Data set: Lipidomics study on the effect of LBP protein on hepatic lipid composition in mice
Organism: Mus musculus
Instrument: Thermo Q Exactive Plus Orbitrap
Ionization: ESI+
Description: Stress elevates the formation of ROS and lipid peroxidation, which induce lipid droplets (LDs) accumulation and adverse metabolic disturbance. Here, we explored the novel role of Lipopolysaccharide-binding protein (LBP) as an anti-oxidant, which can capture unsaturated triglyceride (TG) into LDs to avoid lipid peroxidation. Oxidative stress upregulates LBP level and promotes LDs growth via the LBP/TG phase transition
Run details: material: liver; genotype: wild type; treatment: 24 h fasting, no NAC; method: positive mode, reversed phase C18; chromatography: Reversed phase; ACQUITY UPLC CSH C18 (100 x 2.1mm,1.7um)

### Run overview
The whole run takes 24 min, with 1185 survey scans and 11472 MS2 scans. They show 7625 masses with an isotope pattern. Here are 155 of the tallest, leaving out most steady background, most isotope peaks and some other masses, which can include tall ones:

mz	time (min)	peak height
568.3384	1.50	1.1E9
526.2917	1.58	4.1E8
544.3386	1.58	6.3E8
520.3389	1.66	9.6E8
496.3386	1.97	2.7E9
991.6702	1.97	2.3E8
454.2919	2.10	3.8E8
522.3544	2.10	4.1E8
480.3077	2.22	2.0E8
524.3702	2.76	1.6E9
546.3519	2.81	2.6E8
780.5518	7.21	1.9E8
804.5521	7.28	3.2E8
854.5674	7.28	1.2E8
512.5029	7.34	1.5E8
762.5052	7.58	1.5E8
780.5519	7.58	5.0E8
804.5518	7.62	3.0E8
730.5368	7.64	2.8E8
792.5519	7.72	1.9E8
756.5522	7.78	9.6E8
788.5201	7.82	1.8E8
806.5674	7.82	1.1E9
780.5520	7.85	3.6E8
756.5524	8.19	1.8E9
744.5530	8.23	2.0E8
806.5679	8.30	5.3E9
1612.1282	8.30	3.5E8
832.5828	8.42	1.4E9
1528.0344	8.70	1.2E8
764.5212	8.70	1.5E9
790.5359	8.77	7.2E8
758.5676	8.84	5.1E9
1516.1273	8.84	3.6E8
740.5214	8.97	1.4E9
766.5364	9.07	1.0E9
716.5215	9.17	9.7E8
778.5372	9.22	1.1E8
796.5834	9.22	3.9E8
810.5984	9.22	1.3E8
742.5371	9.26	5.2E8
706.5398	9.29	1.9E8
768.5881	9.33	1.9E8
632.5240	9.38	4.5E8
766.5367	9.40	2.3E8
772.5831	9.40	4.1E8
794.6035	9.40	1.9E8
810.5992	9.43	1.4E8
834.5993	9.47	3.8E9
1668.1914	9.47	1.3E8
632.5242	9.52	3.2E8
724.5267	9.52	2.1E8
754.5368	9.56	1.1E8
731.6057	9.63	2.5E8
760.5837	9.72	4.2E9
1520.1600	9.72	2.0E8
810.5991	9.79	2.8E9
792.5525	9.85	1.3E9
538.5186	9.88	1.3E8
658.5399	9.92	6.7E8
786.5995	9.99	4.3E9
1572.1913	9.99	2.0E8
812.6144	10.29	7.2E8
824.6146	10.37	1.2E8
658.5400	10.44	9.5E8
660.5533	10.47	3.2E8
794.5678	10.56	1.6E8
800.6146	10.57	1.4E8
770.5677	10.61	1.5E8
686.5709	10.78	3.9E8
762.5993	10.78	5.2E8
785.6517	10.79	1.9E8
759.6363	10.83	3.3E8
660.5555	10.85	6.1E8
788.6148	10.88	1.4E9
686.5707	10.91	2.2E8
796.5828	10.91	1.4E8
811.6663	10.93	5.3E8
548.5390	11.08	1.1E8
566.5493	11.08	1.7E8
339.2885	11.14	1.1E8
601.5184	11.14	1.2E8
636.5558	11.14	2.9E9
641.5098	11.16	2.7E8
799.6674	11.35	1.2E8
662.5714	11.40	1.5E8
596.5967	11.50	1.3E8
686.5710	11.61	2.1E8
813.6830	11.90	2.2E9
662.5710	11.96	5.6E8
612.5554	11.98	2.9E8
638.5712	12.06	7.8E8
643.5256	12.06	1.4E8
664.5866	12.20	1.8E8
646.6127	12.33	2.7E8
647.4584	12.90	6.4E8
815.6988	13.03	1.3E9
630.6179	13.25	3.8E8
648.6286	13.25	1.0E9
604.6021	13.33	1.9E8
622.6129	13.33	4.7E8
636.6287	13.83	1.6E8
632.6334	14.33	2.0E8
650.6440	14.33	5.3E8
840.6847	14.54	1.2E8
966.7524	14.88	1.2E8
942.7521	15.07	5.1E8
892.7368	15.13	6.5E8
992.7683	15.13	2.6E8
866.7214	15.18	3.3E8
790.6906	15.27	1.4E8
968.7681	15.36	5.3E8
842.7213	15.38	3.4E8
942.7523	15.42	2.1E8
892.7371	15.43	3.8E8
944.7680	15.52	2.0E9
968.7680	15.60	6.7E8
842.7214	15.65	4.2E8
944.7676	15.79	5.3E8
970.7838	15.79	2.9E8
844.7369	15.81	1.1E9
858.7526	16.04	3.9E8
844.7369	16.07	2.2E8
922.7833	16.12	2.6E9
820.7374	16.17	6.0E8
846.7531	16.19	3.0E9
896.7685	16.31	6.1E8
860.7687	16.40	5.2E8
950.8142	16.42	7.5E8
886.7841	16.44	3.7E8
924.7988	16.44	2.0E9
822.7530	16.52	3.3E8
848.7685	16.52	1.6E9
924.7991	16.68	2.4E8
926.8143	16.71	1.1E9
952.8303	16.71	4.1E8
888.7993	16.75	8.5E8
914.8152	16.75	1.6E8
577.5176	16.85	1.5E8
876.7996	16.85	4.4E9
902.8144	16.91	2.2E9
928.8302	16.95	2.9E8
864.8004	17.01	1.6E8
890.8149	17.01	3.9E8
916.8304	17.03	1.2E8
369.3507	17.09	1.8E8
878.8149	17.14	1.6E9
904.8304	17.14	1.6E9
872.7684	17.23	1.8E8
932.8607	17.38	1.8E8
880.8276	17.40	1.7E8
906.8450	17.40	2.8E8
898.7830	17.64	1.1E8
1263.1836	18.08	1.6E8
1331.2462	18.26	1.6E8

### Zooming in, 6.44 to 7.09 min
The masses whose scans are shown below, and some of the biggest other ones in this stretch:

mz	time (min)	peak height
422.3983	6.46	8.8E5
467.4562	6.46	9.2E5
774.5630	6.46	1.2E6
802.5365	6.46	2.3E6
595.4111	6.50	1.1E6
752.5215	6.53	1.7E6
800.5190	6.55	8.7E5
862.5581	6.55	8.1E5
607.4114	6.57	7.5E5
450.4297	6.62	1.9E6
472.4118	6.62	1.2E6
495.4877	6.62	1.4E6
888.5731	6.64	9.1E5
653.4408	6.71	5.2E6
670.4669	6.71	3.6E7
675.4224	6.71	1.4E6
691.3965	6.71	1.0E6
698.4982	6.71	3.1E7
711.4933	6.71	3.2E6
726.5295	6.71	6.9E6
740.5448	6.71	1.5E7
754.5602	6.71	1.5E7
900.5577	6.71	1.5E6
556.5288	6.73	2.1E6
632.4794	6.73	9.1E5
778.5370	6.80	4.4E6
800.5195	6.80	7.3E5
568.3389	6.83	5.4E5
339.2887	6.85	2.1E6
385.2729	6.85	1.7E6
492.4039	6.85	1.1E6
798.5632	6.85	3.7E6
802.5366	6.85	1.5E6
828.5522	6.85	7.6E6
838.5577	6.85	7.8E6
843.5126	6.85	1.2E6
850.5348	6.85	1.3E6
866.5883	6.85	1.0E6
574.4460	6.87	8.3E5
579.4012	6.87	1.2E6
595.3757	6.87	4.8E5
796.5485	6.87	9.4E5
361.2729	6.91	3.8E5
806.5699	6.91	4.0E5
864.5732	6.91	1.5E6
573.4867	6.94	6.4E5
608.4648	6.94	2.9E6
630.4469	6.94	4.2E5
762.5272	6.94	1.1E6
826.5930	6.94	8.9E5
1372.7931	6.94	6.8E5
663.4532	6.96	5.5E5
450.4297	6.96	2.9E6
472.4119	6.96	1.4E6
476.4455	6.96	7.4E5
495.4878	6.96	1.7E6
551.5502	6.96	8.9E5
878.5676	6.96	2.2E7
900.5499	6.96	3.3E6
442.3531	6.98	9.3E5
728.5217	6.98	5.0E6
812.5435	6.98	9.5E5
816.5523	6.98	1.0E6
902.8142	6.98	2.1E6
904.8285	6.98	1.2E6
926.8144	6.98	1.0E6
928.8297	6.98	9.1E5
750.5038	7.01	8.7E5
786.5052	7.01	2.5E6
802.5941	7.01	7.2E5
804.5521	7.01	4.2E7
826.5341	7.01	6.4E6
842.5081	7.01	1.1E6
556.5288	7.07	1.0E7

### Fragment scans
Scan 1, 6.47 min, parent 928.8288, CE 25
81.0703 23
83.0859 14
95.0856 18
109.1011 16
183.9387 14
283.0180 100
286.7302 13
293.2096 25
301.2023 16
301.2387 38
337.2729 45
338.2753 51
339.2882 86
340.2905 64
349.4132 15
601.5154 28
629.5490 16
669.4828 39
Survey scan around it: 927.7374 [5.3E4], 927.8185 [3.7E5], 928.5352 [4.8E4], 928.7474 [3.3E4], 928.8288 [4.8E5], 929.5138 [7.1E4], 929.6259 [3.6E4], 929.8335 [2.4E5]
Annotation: Fragments: 337.2729 C21H37O3+, 301.2387 C17H33O4+. Ion formula C59H110NO6+; adduct and structure open.

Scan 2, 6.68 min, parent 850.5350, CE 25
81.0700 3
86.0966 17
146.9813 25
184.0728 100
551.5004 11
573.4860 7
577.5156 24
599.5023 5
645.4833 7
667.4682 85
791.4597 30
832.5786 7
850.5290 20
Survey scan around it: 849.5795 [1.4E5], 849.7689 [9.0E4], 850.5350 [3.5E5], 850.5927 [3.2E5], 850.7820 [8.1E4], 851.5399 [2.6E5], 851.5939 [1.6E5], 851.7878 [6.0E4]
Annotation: Fragment formulas: 577.5156 C35H70NaO4+, 573.4860 C35H66NaO4+, 551.5004 C33H68NaO4+, 146.9813 C2H5NaO4P+, 86.0966 C5H12N+. Ion formula C48H78NNaO8P+; adduct and structure open. Class: Glycerophospholipids.

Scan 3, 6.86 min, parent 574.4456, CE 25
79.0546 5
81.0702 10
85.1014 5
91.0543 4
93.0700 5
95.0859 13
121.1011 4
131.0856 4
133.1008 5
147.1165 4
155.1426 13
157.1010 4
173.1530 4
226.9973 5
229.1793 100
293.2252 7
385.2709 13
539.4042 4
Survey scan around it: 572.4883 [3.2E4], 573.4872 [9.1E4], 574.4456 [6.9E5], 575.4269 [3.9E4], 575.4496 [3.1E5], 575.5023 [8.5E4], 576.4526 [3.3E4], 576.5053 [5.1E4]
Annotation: Peaks explained: 229.1793 C13H25O3+, 155.1426 C10H19O+, 95.0859 C7H11+, 93.0700 C7H9+, 85.1014 C6H13+, 81.0702 C6H9+. Ion C35H60NO5+, likely [M+NH4]+ of C35H56O5; structure open. Class: Glycerolipids.

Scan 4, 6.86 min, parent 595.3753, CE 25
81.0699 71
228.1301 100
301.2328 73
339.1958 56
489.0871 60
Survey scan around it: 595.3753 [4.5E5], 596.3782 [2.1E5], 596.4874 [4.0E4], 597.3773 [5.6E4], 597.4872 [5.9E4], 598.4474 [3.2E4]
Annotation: Comes out with scan 3, and together they fit one molecule, C35H56O5, as [M+NH4]+ there and [M+K]+ here. So this ion is probably C35H56KO5+.

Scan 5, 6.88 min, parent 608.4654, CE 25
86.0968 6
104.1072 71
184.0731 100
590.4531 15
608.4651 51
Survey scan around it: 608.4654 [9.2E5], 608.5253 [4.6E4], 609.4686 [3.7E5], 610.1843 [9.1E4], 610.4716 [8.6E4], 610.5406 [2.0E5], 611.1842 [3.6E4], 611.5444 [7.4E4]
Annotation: Fragments are those of a lysophosphatidylcholine. Mass fits LPC 24:0, C32H66NO7P, as [M+H]+. The spectrum gives chain length, not branching or attachment site.

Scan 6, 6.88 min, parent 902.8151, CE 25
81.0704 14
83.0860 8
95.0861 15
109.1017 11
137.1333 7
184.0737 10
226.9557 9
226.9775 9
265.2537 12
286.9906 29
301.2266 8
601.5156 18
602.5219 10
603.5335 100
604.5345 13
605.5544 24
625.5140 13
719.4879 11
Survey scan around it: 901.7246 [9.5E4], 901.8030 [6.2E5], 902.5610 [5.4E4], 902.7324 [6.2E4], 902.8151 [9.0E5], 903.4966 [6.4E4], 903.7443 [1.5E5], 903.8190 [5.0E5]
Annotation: triacylglycerol; TG 54:3; C57H104O6; [M+NH4]+.

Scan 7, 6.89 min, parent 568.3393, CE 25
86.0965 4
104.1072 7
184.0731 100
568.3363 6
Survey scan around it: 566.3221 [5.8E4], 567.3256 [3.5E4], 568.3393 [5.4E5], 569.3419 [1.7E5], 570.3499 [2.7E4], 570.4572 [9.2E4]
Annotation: LPC 22:6, C30H50NO7P, [M+H]+; lysophosphatidylcholine by its class-specific fragments. Double-bond position and branching are not determined.

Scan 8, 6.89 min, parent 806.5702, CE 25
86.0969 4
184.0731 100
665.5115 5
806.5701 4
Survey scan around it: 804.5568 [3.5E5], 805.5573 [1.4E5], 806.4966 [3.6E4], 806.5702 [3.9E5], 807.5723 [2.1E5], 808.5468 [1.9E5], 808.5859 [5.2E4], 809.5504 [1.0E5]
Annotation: Fragments are those of a phosphatidylcholine. Mass fits PC 38:6, C46H80NO8P, as [M+H]+.

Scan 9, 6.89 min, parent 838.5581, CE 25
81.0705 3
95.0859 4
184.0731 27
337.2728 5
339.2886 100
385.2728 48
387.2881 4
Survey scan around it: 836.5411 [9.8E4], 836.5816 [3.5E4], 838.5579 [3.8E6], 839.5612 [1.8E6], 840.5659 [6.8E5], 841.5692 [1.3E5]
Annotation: Fragments: 339.2886 C21H39O3+, 184.0731 C5H15NO4P+. Ion formula C46H81NO10P+; adduct and structure open. Class: Glycerophospholipids.

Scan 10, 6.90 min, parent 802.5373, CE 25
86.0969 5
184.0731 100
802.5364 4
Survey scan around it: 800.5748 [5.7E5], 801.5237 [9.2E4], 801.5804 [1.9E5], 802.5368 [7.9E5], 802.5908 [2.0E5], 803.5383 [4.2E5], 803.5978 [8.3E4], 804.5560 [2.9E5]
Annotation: PC 38:8, C46H76NO8P, [M+H]+; phosphatidylcholine by its class-specific fragments. Only the total of carbons and double bonds is known.

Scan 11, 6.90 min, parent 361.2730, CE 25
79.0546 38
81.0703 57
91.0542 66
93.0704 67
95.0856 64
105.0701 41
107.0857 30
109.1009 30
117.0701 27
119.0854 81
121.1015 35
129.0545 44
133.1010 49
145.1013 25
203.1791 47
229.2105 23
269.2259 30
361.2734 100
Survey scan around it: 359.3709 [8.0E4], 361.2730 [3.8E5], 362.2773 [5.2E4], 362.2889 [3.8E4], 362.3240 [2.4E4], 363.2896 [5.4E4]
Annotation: Ion formula C23H37O3+; adduct and structure open.

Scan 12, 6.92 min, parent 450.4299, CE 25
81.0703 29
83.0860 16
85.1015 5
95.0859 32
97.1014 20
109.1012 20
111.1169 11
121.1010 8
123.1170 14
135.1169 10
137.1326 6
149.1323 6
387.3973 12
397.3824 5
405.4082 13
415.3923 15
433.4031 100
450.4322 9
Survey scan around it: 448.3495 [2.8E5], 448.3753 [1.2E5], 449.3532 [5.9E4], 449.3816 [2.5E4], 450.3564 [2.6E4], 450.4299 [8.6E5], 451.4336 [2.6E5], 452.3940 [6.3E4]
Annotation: Ion formula C29H56NO2+; adduct and structure open.

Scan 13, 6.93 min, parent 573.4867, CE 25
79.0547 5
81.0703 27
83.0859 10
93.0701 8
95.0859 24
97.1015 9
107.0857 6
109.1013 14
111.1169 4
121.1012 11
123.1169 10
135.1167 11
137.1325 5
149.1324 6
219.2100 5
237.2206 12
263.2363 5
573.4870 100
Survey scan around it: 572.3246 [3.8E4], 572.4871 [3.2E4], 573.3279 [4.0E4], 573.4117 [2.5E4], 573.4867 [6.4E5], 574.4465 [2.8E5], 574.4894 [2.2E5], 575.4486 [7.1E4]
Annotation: Ion formula probably C37H65O4+. The call may need more than this one scan.

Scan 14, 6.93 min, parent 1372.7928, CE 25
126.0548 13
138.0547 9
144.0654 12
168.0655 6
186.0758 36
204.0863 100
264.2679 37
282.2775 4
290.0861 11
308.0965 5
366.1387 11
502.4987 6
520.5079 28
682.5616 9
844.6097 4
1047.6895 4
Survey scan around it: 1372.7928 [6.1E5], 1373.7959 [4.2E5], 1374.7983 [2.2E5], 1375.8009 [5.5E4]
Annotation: Tentatively CCCCCCCCCCCCCC=CC(O)C(COC1OC(CO)C(OC2OC(CO)C(OC3OC(CO)C(O)C(O)C3NC(C)=O)C(OC3(C(=O)O)CC(O)C(NC(=O)CO)C(C(O)C(O)CO)O3)C2O)C(O)C1O)NC(=O)CCCCCCCCCCCCCCC or a related isomer (C65H117N3O27, [M+H]+). Class: Sphingolipids.
Chance of each structure for C65H117N3O27 [M+H]+: CCCCCCCCCCCCCC=CC(O)C(COC1OC(CO)C(OC2OC(CO)C(OC3OC(CO)C(O)C(O)C3NC(C)=O)C(OC3(C(=O)O)CC(O)C(NC(=O)CO)C(C(O)C(O)CO)O3)C2O)C(O)C1O)NC(=O)CCCCCCCCCCCCCCC, p=38%; not listed, p=62%

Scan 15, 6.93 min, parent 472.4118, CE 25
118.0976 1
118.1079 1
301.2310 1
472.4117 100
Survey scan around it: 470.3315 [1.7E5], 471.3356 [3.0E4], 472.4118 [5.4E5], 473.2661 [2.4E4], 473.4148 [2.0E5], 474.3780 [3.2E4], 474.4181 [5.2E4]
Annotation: Ion formula C29H55NNaO2+; adduct and structure open. Another ion of the same compound would help confirm this.

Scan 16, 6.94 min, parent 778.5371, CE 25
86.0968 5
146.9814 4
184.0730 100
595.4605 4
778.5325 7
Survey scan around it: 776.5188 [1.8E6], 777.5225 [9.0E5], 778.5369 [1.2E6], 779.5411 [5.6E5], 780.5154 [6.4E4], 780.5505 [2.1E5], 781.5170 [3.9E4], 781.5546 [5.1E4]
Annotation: Ion C44H77NO8P+, likely [M+H]+ of C44H76NO8P; structure open. Class: Glycerophospholipids.

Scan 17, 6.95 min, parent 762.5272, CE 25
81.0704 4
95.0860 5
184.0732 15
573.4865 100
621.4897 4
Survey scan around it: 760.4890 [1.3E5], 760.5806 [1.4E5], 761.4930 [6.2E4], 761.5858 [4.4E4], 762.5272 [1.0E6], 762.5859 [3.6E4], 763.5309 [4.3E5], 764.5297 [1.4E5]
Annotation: Fragments: 573.4865 C37H65O4+, 95.0860 C7H11+. Level 3: PG 34:3 | C40H73O10P | [M+NH4]+.

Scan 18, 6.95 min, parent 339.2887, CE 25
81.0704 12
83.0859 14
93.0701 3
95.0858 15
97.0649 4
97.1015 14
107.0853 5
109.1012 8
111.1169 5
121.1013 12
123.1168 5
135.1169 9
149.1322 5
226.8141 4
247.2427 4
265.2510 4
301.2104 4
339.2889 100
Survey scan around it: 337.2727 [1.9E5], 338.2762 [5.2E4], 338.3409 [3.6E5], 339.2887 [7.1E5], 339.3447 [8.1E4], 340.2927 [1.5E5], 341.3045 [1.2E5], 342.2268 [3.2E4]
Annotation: Ion formula C21H39O3+; adduct and structure open. Class: Glycerolipids. May be an in-source fragment.

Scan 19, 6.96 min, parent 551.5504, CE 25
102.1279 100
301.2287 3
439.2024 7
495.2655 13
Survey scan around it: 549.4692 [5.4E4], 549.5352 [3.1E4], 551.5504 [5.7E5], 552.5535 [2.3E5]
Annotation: By mass alone: 102.1279 C6H16N+. Tentative formulas, best first: C35H71N2O2+, score 0.69. If right, neutral C35H70N2O2, [M+H]+. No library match.

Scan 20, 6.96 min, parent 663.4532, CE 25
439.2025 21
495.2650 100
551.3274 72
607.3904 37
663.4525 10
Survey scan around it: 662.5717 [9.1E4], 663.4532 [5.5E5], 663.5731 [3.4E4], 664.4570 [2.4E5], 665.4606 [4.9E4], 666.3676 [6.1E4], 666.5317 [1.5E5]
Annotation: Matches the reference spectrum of Tris(2,4-di-tert-butylphenyl)phosphate. Formula C42H63O4P, ion [M+H]+, structure CC(C)(C)c1ccc(OP(=O)(Oc2ccc(C(C)(C)C)cc2C(C)(C)C)Oc2ccc(C(C)(C)C)cc2C(C)(C)C)c(C(C)(C)C)c1. Compound class: Organic acids and derivatives > Organic phosphoric acids and derivatives.

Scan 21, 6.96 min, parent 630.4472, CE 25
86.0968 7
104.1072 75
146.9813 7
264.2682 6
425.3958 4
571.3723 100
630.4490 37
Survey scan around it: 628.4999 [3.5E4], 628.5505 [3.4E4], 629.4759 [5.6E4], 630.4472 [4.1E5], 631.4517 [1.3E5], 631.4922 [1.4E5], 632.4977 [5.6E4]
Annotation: Comes out with scan 5, and the two masses fit one molecule, C32H66NO7P, as [M+H]+ there and [M+Na]+ here. Assigned product ions: 571.3723 C29H57NaO7P+, 146.9813 C2H5NaO4P+, 104.1072 C5H14NO+, 86.0968 C5H12N+. Probably LPC 24:0, C32H66NO7P, as [M+Na]+.

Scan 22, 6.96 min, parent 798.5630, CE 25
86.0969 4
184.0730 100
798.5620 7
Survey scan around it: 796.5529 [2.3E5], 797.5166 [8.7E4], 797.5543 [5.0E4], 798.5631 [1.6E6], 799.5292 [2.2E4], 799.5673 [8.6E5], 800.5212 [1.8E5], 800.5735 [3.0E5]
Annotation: Assigned ions: 184.0730 C5H15NO4P+, 86.0969 C5H12N+. [M+H]+ of PC 36:4;O, C44H80NO9P.

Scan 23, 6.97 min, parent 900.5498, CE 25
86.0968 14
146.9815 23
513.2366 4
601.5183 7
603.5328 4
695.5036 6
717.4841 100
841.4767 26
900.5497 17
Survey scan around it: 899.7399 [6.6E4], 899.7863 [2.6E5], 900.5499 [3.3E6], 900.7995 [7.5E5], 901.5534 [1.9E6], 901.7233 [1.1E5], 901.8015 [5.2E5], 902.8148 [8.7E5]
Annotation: Probably PC 44:12, C52H80NO8P, as [M+Na]+.

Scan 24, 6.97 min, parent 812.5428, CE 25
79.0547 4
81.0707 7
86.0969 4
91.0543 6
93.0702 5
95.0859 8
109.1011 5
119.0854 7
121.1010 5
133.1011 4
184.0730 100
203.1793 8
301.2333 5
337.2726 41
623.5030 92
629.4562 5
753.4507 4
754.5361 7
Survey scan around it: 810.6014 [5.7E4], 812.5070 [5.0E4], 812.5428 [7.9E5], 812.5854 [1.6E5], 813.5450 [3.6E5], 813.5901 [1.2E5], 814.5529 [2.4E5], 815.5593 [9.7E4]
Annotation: Fragment formulas: 203.1793 C15H23+, 184.0730 C5H15NO4P+, 95.0859 C7H11+. Ion formula C44H79NO10P+; adduct and structure open. Class: Glycerophospholipids.

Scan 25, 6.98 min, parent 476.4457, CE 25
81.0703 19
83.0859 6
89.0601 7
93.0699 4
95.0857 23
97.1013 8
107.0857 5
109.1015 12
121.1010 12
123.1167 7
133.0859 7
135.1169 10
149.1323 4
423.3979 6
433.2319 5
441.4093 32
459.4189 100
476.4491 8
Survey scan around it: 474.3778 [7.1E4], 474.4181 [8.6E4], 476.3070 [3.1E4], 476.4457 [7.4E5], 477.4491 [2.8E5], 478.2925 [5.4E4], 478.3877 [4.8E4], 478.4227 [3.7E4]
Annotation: Ion formula C31H58NO2+; adduct and structure open.

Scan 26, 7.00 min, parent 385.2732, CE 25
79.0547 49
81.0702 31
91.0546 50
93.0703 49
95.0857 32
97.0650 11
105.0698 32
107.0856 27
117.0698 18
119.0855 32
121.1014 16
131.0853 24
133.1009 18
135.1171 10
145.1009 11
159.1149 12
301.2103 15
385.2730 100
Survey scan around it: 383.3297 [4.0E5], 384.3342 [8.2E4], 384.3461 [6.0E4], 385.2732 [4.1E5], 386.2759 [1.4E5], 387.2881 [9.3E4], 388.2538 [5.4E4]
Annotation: Ion formula C25H37O3+; adduct and structure open.

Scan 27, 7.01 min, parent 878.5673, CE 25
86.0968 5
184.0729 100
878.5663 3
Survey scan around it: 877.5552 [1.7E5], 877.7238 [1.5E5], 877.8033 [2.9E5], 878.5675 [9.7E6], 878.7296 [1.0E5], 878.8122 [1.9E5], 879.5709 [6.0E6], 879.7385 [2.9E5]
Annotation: Comes out with scan 23, and the two masses fit one molecule, C52H80NO8P, as [M+Na]+ there and [M+H]+ here. Probably PC 44:12, C52H80NO8P, as [M+H]+.

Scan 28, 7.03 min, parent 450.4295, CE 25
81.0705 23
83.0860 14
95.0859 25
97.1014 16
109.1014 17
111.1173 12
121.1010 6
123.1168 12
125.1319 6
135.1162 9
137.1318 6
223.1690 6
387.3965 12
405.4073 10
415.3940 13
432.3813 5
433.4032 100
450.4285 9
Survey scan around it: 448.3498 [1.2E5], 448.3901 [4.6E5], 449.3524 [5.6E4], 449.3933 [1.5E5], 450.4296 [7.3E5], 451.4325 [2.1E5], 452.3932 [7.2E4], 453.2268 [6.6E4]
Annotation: Ion formula C29H56NO2+; adduct and structure open.

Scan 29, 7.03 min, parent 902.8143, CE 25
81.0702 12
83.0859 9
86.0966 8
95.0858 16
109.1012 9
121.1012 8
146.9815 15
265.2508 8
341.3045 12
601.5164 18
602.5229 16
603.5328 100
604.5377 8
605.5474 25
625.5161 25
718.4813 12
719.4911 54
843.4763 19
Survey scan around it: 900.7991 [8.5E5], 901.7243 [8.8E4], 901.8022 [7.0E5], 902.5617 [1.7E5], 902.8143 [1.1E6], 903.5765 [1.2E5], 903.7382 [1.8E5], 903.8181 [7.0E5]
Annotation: Assigned ions: 341.3045 C21H41O3+, 121.1012 C9H13+, 109.1012 C8H13+, 95.0858 C7H11+, 83.0859 C6H11+, 81.0702 C6H9+. Lipid: TG 54:3 (C57H104O6, [M+NH4]+). Sum composition; the individual chains are not resolved.

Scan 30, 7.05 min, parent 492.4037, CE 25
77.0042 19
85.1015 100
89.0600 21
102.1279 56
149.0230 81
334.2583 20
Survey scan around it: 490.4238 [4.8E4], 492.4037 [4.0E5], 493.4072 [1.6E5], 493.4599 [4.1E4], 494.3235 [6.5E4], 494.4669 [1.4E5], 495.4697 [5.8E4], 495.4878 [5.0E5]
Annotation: Ion formula C30H54NO4+; adduct and structure open.

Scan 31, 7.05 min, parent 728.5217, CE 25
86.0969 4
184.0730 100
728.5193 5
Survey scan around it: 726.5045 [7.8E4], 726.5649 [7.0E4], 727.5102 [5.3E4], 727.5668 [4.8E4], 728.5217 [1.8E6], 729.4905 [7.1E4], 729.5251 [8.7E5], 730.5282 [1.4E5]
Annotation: [M+H]+ of PC 32:3, C40H74NO8P.

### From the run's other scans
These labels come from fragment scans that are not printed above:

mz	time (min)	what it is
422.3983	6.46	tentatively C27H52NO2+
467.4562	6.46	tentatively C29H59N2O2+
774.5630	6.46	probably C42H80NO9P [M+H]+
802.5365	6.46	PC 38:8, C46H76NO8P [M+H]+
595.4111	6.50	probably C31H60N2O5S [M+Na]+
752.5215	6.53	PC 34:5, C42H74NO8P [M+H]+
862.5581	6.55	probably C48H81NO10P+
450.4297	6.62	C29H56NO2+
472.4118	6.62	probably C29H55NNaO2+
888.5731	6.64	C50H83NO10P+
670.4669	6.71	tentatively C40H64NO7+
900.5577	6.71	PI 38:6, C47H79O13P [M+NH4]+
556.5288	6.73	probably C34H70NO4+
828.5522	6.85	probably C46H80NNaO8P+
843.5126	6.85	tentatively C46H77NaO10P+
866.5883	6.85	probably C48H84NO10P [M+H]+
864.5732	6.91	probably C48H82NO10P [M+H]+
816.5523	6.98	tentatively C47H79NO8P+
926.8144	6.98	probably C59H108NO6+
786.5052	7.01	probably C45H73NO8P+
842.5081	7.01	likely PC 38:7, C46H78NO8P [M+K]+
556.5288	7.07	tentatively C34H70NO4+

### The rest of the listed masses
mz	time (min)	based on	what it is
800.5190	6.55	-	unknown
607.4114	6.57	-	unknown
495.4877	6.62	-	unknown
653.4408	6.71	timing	probably [M+H]+ of the molecule that gives 670.4669 (tentatively C40H60O7)
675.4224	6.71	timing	probably [M+Na]+ of the molecule that gives 670.4669 (tentatively C40H60O7)
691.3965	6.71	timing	probably [M+K]+ of the molecule that gives 670.4669 (tentatively C40H60O7)
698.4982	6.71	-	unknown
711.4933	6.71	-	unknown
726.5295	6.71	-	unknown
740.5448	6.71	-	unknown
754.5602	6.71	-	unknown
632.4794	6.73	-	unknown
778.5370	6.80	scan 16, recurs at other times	probably C44H76NO8P [M+H]+ (perhaps background, or a peak's tail)
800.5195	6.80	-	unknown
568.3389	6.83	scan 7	LPC 22:6, C30H50NO7P [M+H]+
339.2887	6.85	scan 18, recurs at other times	C21H39O3+ (perhaps background, or a peak's tail)
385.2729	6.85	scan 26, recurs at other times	C25H37O3+ (perhaps background, or a peak's tail)
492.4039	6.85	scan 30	C30H54NO4+
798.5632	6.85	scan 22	PC 36:4;O, C44H80NO9P [M+H]+
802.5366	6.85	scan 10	PC 38:8, C46H76NO8P [M+H]+
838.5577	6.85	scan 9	C46H81NO10P+
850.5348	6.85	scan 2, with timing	C48H78NNaO8P+, though it may just be [M+2Na-H]+ of the molecule that gives 828.5522 (C46H80NO8P)
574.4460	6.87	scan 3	probably C35H56O5 [M+NH4]+
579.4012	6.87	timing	probably [M+Na]+ of the molecule that gives 574.4460 (C35H56O5)
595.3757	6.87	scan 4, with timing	probably [M+K]+ of the molecule that gives 574.4460 (C35H56O5)
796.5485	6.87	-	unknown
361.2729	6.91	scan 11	C23H37O3+
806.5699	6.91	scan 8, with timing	probably [M+H]+ of the molecule that gives 828.5522 (C46H80NO8P)
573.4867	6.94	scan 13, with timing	C37H65O4+, probably an in-source fragment of the molecule that gives 762.5272 (PG 34:3 or its isomer BMP)
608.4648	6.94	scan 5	LPC 24:0, C32H66NO7P [M+H]+
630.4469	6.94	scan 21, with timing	probably [M+Na]+ of the molecule that gives 608.4648 (LPC 24:0)
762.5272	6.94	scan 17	PG 34:3 or its isomer BMP, C40H73O10P [M+NH4]+
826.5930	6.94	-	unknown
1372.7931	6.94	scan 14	tentatively CCCCCCCCCCCCCC=CC(O)C(COC1OC(CO)C(OC2OC(CO)C(OC3OC(CO)C(O)C(O)C3NC(C)=O)C(OC3(C(=O)O)CC(O)C(NC(=O)CO)C(C(O)C(O)CO)O3)C2O)C(O)C1O)NC(=O)CCCCCCCCCCCCCCC or an isomer, C65H117N3O27 [M+H]+
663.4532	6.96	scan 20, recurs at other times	putatively Tris(2,4-di-tert-butylphenyl)phosphate, C42H63O4P [M+H]+, usually a lab contaminant (perhaps background, or a peak's tail)
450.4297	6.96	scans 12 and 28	C29H56NO2+
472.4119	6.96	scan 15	probably C29H55NNaO2+
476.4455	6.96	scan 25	C31H58NO2+
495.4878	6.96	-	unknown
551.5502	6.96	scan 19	unknown
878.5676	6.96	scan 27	likely PC 44:12, C52H80NO8P [M+H]+
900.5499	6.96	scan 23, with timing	probably [M+Na]+ of the molecule that gives 878.5676 (likely PC 44:12)
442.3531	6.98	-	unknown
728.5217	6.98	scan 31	PC 32:3, C40H74NO8P [M+H]+
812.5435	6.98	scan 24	C44H79NO10P+
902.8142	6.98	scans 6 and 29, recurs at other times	TG 54:3, C57H104O6 [M+NH4]+ (perhaps background, or a peak's tail)
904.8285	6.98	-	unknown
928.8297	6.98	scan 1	probably C59H110NO6+
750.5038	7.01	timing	probably [M+Na]+ of the molecule that gives 728.5217 (PC 32:3)
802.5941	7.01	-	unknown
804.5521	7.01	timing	probably [M+H]+ of the molecule that gives 842.5081 (likely PC 38:7)
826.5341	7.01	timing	probably [M+Na]+ of the molecule that gives 842.5081 (likely PC 38:7)

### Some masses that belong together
- At 6.71 min, 4 masses probably come from one molecule, C40H60O7: 670.4669 [M+NH4]+, 653.4408 [M+H]+, 675.4224 [M+Na]+ and 691.3965 [M+K]+.
- At 6.85 min, 2 masses probably come from one molecule, C46H80NO8P: 828.5522 [M+Na]+ and 806.5699 [M+H]+.
- At 6.87 min, 3 masses probably come from one molecule, C35H56O5: 574.4460 [M+NH4]+, 579.4012 [M+Na]+ and 595.3757 [M+K]+.
- At 6.94 min, 2 masses probably come from one molecule, LPC 24:0 (C32H66NO7P): 608.4648 [M+H]+ and 630.4469 [M+Na]+.
- At 6.94 min, 2 masses probably come from one molecule, PG 34:3 or its isomer BMP (C40H73O10P): 762.5272 [M+NH4]+ and 573.4867 fragment.
- At 6.96 min, 2 masses probably come from one molecule, likely PC 44:12 (C52H80NO8P): 878.5676 [M+H]+ and 900.5499 [M+Na]+.
- At 6.98 min, 2 masses probably come from one molecule, PC 32:3 (C40H74NO8P): 728.5217 [M+H]+ and 750.5038 [M+Na]+.
- At 7.01 min, 3 masses probably come from one molecule, likely PC 38:7 (C46H78NO8P): 842.5081 [M+K]+, 804.5521 [M+H]+ and 826.5341 [M+Na]+.